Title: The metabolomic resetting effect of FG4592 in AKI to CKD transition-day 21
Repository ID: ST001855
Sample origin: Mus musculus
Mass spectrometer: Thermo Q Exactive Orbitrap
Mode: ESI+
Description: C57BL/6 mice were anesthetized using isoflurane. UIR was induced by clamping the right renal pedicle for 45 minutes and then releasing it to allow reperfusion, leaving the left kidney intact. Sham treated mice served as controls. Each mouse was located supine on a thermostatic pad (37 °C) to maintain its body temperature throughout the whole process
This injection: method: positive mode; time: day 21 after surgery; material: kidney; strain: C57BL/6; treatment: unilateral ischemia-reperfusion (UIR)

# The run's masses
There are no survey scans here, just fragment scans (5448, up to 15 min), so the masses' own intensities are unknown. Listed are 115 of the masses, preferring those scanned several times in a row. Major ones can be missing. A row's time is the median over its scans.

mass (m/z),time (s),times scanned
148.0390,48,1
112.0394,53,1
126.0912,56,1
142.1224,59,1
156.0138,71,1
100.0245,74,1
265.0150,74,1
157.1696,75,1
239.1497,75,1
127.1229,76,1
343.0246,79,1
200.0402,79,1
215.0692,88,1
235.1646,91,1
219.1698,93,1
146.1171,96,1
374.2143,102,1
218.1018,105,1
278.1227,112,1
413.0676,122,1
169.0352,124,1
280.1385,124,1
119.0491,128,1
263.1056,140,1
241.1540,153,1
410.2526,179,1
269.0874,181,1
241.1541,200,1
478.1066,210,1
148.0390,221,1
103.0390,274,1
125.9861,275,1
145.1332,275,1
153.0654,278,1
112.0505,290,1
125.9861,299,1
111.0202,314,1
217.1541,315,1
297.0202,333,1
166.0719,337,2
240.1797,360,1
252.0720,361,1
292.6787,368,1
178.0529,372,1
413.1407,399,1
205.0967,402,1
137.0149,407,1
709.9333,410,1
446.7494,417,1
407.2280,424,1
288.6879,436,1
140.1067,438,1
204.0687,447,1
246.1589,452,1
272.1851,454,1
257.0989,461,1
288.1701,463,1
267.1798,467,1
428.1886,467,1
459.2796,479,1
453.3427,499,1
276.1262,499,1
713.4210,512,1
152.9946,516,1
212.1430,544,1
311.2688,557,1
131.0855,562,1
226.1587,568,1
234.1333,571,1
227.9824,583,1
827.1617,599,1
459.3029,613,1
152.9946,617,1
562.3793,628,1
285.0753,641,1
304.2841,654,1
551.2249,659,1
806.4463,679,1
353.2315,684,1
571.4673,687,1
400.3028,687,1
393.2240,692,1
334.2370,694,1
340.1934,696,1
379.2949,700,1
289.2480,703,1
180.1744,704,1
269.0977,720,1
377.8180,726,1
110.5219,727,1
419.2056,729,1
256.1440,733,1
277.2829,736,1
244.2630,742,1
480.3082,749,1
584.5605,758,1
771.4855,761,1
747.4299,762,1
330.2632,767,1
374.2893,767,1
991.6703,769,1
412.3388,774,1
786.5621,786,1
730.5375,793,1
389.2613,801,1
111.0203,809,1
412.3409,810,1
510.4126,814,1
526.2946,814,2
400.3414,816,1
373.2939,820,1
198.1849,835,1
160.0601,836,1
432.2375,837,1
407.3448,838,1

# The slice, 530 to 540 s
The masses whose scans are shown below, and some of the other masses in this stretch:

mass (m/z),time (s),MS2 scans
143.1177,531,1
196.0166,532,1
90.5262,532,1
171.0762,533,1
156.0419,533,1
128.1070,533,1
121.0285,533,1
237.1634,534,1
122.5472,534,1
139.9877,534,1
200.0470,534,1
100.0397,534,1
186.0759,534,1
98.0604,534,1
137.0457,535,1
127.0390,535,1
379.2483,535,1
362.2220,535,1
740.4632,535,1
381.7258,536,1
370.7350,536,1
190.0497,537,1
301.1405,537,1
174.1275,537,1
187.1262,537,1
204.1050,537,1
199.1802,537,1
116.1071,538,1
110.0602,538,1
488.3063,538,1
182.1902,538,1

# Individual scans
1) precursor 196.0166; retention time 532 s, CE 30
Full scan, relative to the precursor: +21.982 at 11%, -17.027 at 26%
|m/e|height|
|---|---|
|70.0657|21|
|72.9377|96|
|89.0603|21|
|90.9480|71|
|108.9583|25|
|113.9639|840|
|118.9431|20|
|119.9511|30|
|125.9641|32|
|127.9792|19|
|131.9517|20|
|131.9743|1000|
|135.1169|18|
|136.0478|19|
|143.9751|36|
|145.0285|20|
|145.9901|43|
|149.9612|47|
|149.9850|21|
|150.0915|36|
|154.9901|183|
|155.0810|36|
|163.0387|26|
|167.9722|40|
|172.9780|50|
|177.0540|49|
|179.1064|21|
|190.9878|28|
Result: Likely inorganic or metal-containing ion. Confidence 0.80.

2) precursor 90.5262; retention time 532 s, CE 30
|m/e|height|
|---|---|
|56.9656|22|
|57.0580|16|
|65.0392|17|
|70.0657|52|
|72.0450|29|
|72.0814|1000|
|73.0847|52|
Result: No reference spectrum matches. Formula: undetermined. The spectrum may be mixed.

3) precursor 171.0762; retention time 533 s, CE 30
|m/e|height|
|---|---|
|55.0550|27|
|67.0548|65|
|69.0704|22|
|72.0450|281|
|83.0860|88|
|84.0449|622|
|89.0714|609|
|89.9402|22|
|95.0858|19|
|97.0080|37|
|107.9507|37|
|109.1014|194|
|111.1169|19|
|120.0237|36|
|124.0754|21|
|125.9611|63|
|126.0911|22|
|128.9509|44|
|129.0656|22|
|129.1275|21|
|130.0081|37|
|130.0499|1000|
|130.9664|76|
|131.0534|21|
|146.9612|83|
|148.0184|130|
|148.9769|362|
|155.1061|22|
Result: Tentatively Aceglutamide, CC(=O)NC(CCC(N)=O)C(=O)O (C7H12N2O4, [M+H-H2O]+). Confidence 0.55. The spectrum may be mixed.
Ranked candidates for C7H12N2O4 [M+H-H2O]+:
Aceglutamide, CC(=O)NC(CCC(N)=O)C(=O)O 0.55
something else 0.45
Peaks:
130.0499 C5H8NO3+ loss of C2H3N
89.0714 C3H9N2O+ loss of C4H2O2
84.0449 C4H6NO+ loss of C3H5NO2
83.0860 C6H11+ loss of CN2O3
72.0450 C3H6NO+ loss of C4H5NO2
67.0548 C5H7+ loss of C2H4N2O3

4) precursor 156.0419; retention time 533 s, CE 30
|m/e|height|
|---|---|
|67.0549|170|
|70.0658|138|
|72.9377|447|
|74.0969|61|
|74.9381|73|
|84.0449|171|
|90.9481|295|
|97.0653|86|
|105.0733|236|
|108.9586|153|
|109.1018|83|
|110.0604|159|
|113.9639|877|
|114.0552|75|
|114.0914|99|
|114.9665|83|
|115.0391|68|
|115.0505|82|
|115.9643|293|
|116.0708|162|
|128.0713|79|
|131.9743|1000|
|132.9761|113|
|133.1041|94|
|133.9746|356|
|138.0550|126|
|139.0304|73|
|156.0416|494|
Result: Ion formula probably C8H7NNaO+. This ion alone may not settle the call. Much of the strong signal is not assigned to this ion. The spectrum may be mixed.

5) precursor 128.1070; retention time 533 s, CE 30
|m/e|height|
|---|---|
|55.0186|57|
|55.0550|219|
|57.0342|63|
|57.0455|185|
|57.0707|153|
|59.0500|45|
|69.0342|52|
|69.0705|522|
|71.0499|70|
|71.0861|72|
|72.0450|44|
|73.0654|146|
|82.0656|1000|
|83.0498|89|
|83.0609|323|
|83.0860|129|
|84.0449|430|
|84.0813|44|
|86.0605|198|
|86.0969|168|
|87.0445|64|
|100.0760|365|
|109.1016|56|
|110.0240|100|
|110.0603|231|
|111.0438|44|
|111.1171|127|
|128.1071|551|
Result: Likely formula C7H13NO ([M+H]+, ion C7H14NO+). Confidence 0.76. The spectrum may be mixed.
Peaks:
128.1071 precursor
100.0760 C5H10NO+ loss of C2H4
86.0969 C5H12N+ loss of C2H2O
86.0605 C4H8NO+ loss of C3H6
84.0813 C5H10N+ loss of C2H4O
84.0449 C4H6NO+ loss of C3H8
83.0860 C6H11+ loss of CH3NO
83.0498 C5H7O+ loss of C2H7N
82.0656 C5H8N+ loss of C2H6O
73.0654 C4H9O+ loss of C3H5N
72.0450 C3H6NO+ loss of C4H8
71.0861 C5H11+ loss of C2H3NO
71.0499 C4H7O+ loss of C3H7N
69.0705 C5H9+ loss of C2H5NO
69.0342 C4H5O+ loss of C3H9N
57.0707 C4H9+ loss of C3H5NO
57.0342 C3H5O+ loss of C4H9N
55.0550 C4H7+ loss of C3H7NO
55.0186 C3H3O+ loss of C4H11N

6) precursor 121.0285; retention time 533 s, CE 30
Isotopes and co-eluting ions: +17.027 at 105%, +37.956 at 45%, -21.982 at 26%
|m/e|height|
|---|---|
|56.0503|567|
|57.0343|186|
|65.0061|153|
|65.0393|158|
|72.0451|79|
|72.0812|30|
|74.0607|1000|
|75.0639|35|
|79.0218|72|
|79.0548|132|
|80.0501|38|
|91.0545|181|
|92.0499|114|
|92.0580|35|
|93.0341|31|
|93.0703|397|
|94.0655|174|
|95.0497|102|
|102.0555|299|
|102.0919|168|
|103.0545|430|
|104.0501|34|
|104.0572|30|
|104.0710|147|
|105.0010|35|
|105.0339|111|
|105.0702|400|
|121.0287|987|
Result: Ion formula probably C7H5O2+. This spectrum alone may not be enough to confirm it.

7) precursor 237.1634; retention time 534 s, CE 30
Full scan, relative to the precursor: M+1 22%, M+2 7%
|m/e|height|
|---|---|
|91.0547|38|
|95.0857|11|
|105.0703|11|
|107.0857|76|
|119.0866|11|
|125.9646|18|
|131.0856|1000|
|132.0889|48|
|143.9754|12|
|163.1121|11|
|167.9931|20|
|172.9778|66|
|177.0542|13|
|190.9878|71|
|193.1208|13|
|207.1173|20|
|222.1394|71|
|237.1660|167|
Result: Ion formula C18H21+; adduct and structure open. This scan alone may not settle the call. Confidence 0.92.
Peaks:
237.1660 precursor
131.0856 C10H11+ loss of C8H10
107.0857 C8H11+ loss of C10H10

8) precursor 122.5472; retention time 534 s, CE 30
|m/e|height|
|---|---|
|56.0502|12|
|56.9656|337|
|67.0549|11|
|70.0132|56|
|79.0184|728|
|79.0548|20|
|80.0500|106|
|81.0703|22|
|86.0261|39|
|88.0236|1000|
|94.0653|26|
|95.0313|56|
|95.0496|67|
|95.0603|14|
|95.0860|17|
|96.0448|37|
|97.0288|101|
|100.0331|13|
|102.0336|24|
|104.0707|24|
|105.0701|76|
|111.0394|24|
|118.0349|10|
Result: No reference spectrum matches. Formula: undetermined. The spectrum may be mixed.

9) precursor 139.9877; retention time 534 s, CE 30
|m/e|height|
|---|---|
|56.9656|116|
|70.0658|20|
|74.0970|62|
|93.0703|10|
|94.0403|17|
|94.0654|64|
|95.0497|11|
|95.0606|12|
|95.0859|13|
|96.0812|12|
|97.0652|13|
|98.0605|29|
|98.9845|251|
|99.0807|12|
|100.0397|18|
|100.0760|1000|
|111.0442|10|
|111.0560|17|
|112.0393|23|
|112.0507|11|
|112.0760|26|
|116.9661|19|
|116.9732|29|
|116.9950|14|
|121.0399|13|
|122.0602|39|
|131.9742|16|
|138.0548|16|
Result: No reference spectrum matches. Formula: undetermined. The spectrum may be mixed.

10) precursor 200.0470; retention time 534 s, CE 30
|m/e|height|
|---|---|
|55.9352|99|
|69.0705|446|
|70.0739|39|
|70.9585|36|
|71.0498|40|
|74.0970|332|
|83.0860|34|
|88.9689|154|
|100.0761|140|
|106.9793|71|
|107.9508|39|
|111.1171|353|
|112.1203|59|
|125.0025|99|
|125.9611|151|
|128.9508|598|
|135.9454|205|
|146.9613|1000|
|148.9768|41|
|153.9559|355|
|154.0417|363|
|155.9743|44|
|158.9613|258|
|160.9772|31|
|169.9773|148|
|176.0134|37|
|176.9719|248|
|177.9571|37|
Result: Likely formula C9H10ClNO2 ([M+H]+, ion C9H11ClNO2+). Much of the strong signal is not assigned to this ion. The spectrum may be mixed.

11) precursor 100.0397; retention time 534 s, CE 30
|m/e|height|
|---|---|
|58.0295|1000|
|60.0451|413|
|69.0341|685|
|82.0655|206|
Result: Likely formula C4H5NO2 ([M+H]+, ion C4H6NO2+). Confidence 0.81. The spectrum may be mixed.
Peaks:
58.0295 C2H4NO+ loss of C2H2O

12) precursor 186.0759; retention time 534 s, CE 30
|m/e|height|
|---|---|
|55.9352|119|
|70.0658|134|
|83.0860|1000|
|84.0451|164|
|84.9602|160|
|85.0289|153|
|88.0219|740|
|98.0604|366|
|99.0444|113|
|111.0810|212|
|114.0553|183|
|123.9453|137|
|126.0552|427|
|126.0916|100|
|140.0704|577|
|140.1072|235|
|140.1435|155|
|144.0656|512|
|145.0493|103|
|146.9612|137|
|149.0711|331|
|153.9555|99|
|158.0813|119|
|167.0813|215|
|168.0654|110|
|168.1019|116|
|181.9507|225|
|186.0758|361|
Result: Ion formula probably C8H12NO4+. Confidence 0.78. The spectrum may be mixed.
Peaks:
186.0758 precursor
168.0654 C8H10NO3+ loss of H2O
158.0813 C7H12NO3+ loss of CO
145.0493 C6H9O4+ loss of C2H3N
144.0656 C6H10NO3+ loss of C2H2O
140.0704 C7H10NO2+ loss of CH2O2
126.0552 C6H8NO2+ loss of C2H4O2
114.0553 C5H8NO2+ loss of C3H4O2
111.0810 C7H11O+ loss of CHNO3
99.0444 C5H7O2+ loss of C3H5NO2
98.0604 C5H8NO+ loss of C3H4O3
85.0289 C4H5O2+ loss of C4H7NO2
84.0451 C4H6NO+ loss of C4H6O3
83.0860 C6H11+ loss of C2HNO4
70.0658 C4H8N+ loss of C4H4O4

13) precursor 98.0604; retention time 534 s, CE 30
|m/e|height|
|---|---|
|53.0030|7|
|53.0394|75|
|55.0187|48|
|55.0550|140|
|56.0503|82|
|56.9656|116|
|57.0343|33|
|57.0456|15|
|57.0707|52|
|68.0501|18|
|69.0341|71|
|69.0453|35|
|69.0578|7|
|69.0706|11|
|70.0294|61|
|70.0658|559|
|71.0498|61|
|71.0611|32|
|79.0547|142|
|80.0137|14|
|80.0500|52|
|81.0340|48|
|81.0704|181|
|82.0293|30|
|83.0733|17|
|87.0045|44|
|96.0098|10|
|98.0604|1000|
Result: Ion formula probably C5H8NO+. Confidence 0.66. The spectrum may be mixed.
Peaks:
98.0604 precursor
82.0293 C4H4NO+ loss of CH4
81.0340 C5H5O+ loss of NH3
80.0500 C5H6N+ loss of H2O
71.0498 C4H7O+ loss of HCN
70.0658 C4H8N+ loss of CO
70.0294 C3H4NO+ loss of C2H4
69.0341 C4H5O+ loss of CH3N
57.0343 C3H5O+ loss of C2H3N
56.0503 C3H6N+ loss of C2H2O
55.0550 C4H7+ loss of HNCO
55.0187 C3H3O+ loss of C2H5N
53.0394 C4H5+ loss of CH3NO

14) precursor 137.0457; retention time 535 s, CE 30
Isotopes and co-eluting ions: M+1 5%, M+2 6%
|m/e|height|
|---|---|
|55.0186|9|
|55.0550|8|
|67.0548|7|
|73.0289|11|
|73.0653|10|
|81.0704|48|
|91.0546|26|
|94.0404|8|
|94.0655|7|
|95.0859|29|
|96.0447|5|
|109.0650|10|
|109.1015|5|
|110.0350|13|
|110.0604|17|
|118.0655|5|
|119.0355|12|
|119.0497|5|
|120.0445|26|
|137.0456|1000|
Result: Ion formula C5H5N4O+; adduct and structure open.

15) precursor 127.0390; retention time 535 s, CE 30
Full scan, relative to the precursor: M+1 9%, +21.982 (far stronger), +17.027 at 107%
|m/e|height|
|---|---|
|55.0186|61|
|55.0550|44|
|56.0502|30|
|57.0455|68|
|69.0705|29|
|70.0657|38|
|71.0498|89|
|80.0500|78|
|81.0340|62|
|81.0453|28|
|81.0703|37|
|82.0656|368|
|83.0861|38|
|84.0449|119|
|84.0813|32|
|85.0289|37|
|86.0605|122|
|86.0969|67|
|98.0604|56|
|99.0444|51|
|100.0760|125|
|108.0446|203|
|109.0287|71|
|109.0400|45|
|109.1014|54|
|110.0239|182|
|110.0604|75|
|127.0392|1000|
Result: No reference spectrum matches. Formula: undetermined. Mass differences fit H2O to 109.0287, CO to 99.0444, CH2O2 to 81.0340. Small ions: 109.0287 C6H5O2+, 99.0444 C5H7O2+, 85.0289 C4H5O2+, 81.0453 C4H5N2+, 81.0340 C5H5O+, 71.0498 C4H7O+.

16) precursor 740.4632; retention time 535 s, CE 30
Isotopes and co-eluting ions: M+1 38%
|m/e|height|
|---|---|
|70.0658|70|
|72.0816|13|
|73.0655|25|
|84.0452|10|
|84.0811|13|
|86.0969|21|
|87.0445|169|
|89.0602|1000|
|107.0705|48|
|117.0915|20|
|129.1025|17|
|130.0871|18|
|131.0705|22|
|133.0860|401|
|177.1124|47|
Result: Likely HO-PEG16-OH, OCCOCCOCCOCCOCCOCCOCCOCCOCCOCCOCCOCCOCCOCCOCCOCCO (C32H66O17, [M+NH4]+). Confidence 0.84. Class: Organooxygen compounds.
Ranked candidates for C32H66O17 [M+NH4]+:
HO-PEG16-OH, OCCOCCOCCOCCOCCOCCOCCOCCOCCOCCOCCOCCOCCOCCOCCOCCO 0.84
something else 0.16
Peaks:
177.1124 C8H17O4+
133.0860 C6H13O3+
107.0705 C4H11O3+
89.0602 C4H9O2+
87.0445 C4H7O2+

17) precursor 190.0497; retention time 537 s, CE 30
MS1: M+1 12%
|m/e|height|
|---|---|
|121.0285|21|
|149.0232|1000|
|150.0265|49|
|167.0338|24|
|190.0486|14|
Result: Ion formula probably C10H8NO3+. Confidence 0.57.
Peaks:
190.0486 precursor
149.0232 C8H5O3+ loss of C2H3N

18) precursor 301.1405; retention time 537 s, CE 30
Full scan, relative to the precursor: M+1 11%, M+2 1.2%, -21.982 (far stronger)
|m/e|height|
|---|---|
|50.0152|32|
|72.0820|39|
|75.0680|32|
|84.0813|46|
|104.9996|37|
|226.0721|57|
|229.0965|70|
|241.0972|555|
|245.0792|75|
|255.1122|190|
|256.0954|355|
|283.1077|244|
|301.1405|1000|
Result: Ion formula C16H22NaO4+; adduct and structure open. This scan alone may not settle the call. Much of the strong signal is not assigned to this ion.

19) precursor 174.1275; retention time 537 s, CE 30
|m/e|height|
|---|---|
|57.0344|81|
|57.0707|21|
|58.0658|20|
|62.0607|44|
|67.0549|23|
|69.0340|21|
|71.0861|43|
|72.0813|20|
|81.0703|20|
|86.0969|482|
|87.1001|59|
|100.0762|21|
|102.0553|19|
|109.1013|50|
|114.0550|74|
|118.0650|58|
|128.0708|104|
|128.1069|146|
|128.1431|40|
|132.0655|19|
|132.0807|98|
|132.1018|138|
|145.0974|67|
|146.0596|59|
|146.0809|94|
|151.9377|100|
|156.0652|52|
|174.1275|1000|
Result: Ion formula probably C12H16N+. The spectrum may be mixed.

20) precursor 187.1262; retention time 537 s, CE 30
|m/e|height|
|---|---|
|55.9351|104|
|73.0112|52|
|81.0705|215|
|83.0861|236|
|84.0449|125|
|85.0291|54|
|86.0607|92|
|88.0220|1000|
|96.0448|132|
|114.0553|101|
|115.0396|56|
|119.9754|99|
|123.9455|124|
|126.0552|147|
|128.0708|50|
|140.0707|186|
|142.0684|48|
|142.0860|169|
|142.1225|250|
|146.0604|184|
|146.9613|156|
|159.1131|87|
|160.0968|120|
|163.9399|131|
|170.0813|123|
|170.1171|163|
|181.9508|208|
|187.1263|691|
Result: Ion formula probably C9H19N2S+. This spectrum alone may not be enough to confirm it. The spectrum may be mixed.

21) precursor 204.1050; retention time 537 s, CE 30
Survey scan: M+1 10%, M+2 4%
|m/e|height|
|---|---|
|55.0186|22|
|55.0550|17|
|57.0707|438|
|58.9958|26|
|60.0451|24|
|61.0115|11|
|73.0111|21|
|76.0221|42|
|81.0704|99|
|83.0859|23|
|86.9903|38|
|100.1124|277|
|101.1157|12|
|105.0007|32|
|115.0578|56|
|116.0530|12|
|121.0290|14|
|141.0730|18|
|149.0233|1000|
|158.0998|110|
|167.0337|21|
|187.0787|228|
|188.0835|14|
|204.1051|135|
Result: Likely formula C9H17NO2S ([M+H]+, ion C9H18NO2S+). Confidence 0.97.
Ranked candidates for C9H17NO2S [M+H]+:
2-pentyl-1,3-thiazolidine-4-carboxylic acid, CCCCCC1NC(C(=O)O)CS1 0.13
2-pentan-2-yl-1,3-thiazolidine-4-carboxylic acid, CCCC(C)C1NC(C(=O)O)CS1 0.07
2-(2,2-dimethylpropyl)-1,3-thiazolidine-4-carboxylic acid, CC(C)(C)CC1NC(C(=O)O)CS1 0.06
CCC(C)CC1NC(C(=O)O)CS1 (in silico) 0.05
something else 0.69
Peaks:
204.1051 precursor
187.0787 C9H15O2S+ loss of NH3
158.0998 C8H16NS+ loss of CH2O2
115.0578 C6H11S+ loss of C3H7NO2
100.1124 C6H14N+ loss of C3H4O2S
81.0704 C6H9+ loss of C3H9NO2S
76.0221 C2H6NS+ loss of C7H12O2
57.0707 C4H9+ loss of C5H9NO2S

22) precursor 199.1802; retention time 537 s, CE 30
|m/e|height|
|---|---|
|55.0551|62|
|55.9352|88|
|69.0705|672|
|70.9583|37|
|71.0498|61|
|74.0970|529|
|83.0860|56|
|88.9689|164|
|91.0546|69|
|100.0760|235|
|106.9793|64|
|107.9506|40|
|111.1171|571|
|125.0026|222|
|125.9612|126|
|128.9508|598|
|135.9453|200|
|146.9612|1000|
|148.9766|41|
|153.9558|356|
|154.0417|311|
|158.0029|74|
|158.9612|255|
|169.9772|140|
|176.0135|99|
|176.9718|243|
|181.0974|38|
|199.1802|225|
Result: Ion formula probably C11H23N2O+. Much of the strong signal is not assigned to this ion. The spectrum may be mixed.

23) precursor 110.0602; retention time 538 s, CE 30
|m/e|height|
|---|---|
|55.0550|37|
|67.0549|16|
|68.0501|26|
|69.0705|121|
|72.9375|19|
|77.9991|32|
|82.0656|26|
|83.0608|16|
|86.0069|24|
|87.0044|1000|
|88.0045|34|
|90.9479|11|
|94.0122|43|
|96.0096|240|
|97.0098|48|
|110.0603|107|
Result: Ion formula probably C6H8NO+. This spectrum alone may not be enough to confirm it. Much of the strong signal is not assigned to this ion. The spectrum may be mixed.

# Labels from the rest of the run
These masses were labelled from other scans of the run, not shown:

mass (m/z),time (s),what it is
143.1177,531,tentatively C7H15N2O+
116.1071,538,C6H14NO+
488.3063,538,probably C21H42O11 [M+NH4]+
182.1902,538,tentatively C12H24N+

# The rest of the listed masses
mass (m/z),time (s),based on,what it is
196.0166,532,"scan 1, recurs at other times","probably an inorganic or metal-containing ion (perhaps background, or a peak's tail)"
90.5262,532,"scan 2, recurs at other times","no label (perhaps background, or a peak's tail)"
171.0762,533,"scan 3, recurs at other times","tentatively Aceglutamide, C7H12N2O4 [M+H-H2O]+ (the spectrum may be mixed) (perhaps background, or a peak's tail)"
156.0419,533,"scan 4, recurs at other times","tentatively C8H7NNaO+ (the spectrum may be mixed) (perhaps background, or a peak's tail)"
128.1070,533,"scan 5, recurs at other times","probably C7H13NO [M+H]+ (the spectrum may be mixed) (perhaps background, or a peak's tail)"
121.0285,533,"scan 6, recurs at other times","tentatively C7H5O2+ (perhaps background, or a peak's tail)"
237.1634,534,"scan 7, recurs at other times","probably C18H21+ (perhaps background, or a peak's tail)"
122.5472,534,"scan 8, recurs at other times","no label (perhaps background, or a peak's tail)"
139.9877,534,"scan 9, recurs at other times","no label (perhaps background, or a peak's tail)"
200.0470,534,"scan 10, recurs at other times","probably C9H10ClNO2 [M+H]+ (the spectrum may be mixed) (perhaps background, or a peak's tail)"
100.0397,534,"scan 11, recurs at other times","probably C4H5NO2 [M+H]+ (the spectrum may be mixed) (perhaps background, or a peak's tail)"
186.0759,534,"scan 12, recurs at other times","tentatively C8H12NO4+ (the spectrum may be mixed) (perhaps background, or a peak's tail)"
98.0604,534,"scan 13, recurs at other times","tentatively C5H8NO+ (the spectrum may be mixed) (perhaps background, or a peak's tail)"
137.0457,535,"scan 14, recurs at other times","probably C5H5N4O+ (perhaps background, or a peak's tail)"
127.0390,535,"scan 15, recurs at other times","no label (perhaps background, or a peak's tail)"
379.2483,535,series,"likely an ethoxylated polymer, one of a series 44.026 Da apart in neutral mass"
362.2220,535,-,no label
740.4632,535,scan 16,"likely HO-PEG16-OH, C32H66O17 [M+NH4]+, usually a lab contaminant"
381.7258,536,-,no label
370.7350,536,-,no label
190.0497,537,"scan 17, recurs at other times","tentatively C10H8NO3+ (perhaps background, or a peak's tail)"
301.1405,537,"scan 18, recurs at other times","probably C16H22NaO4+ (the spectrum may be mixed) (perhaps background, or a peak's tail)"
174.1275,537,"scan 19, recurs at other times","tentatively C12H16N+ (the spectrum may be mixed) (perhaps background, or a peak's tail)"
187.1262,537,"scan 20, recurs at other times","tentatively C9H19N2S+ (the spectrum may be mixed) (perhaps background, or a peak's tail)"
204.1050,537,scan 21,probably C9H17NO2S [M+H]+
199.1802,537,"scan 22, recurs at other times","tentatively C11H23N2O+ (the spectrum may be mixed) (perhaps background, or a peak's tail)"
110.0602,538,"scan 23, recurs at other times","tentatively C6H8NO+ (the spectrum may be mixed) (perhaps background, or a peak's tail)"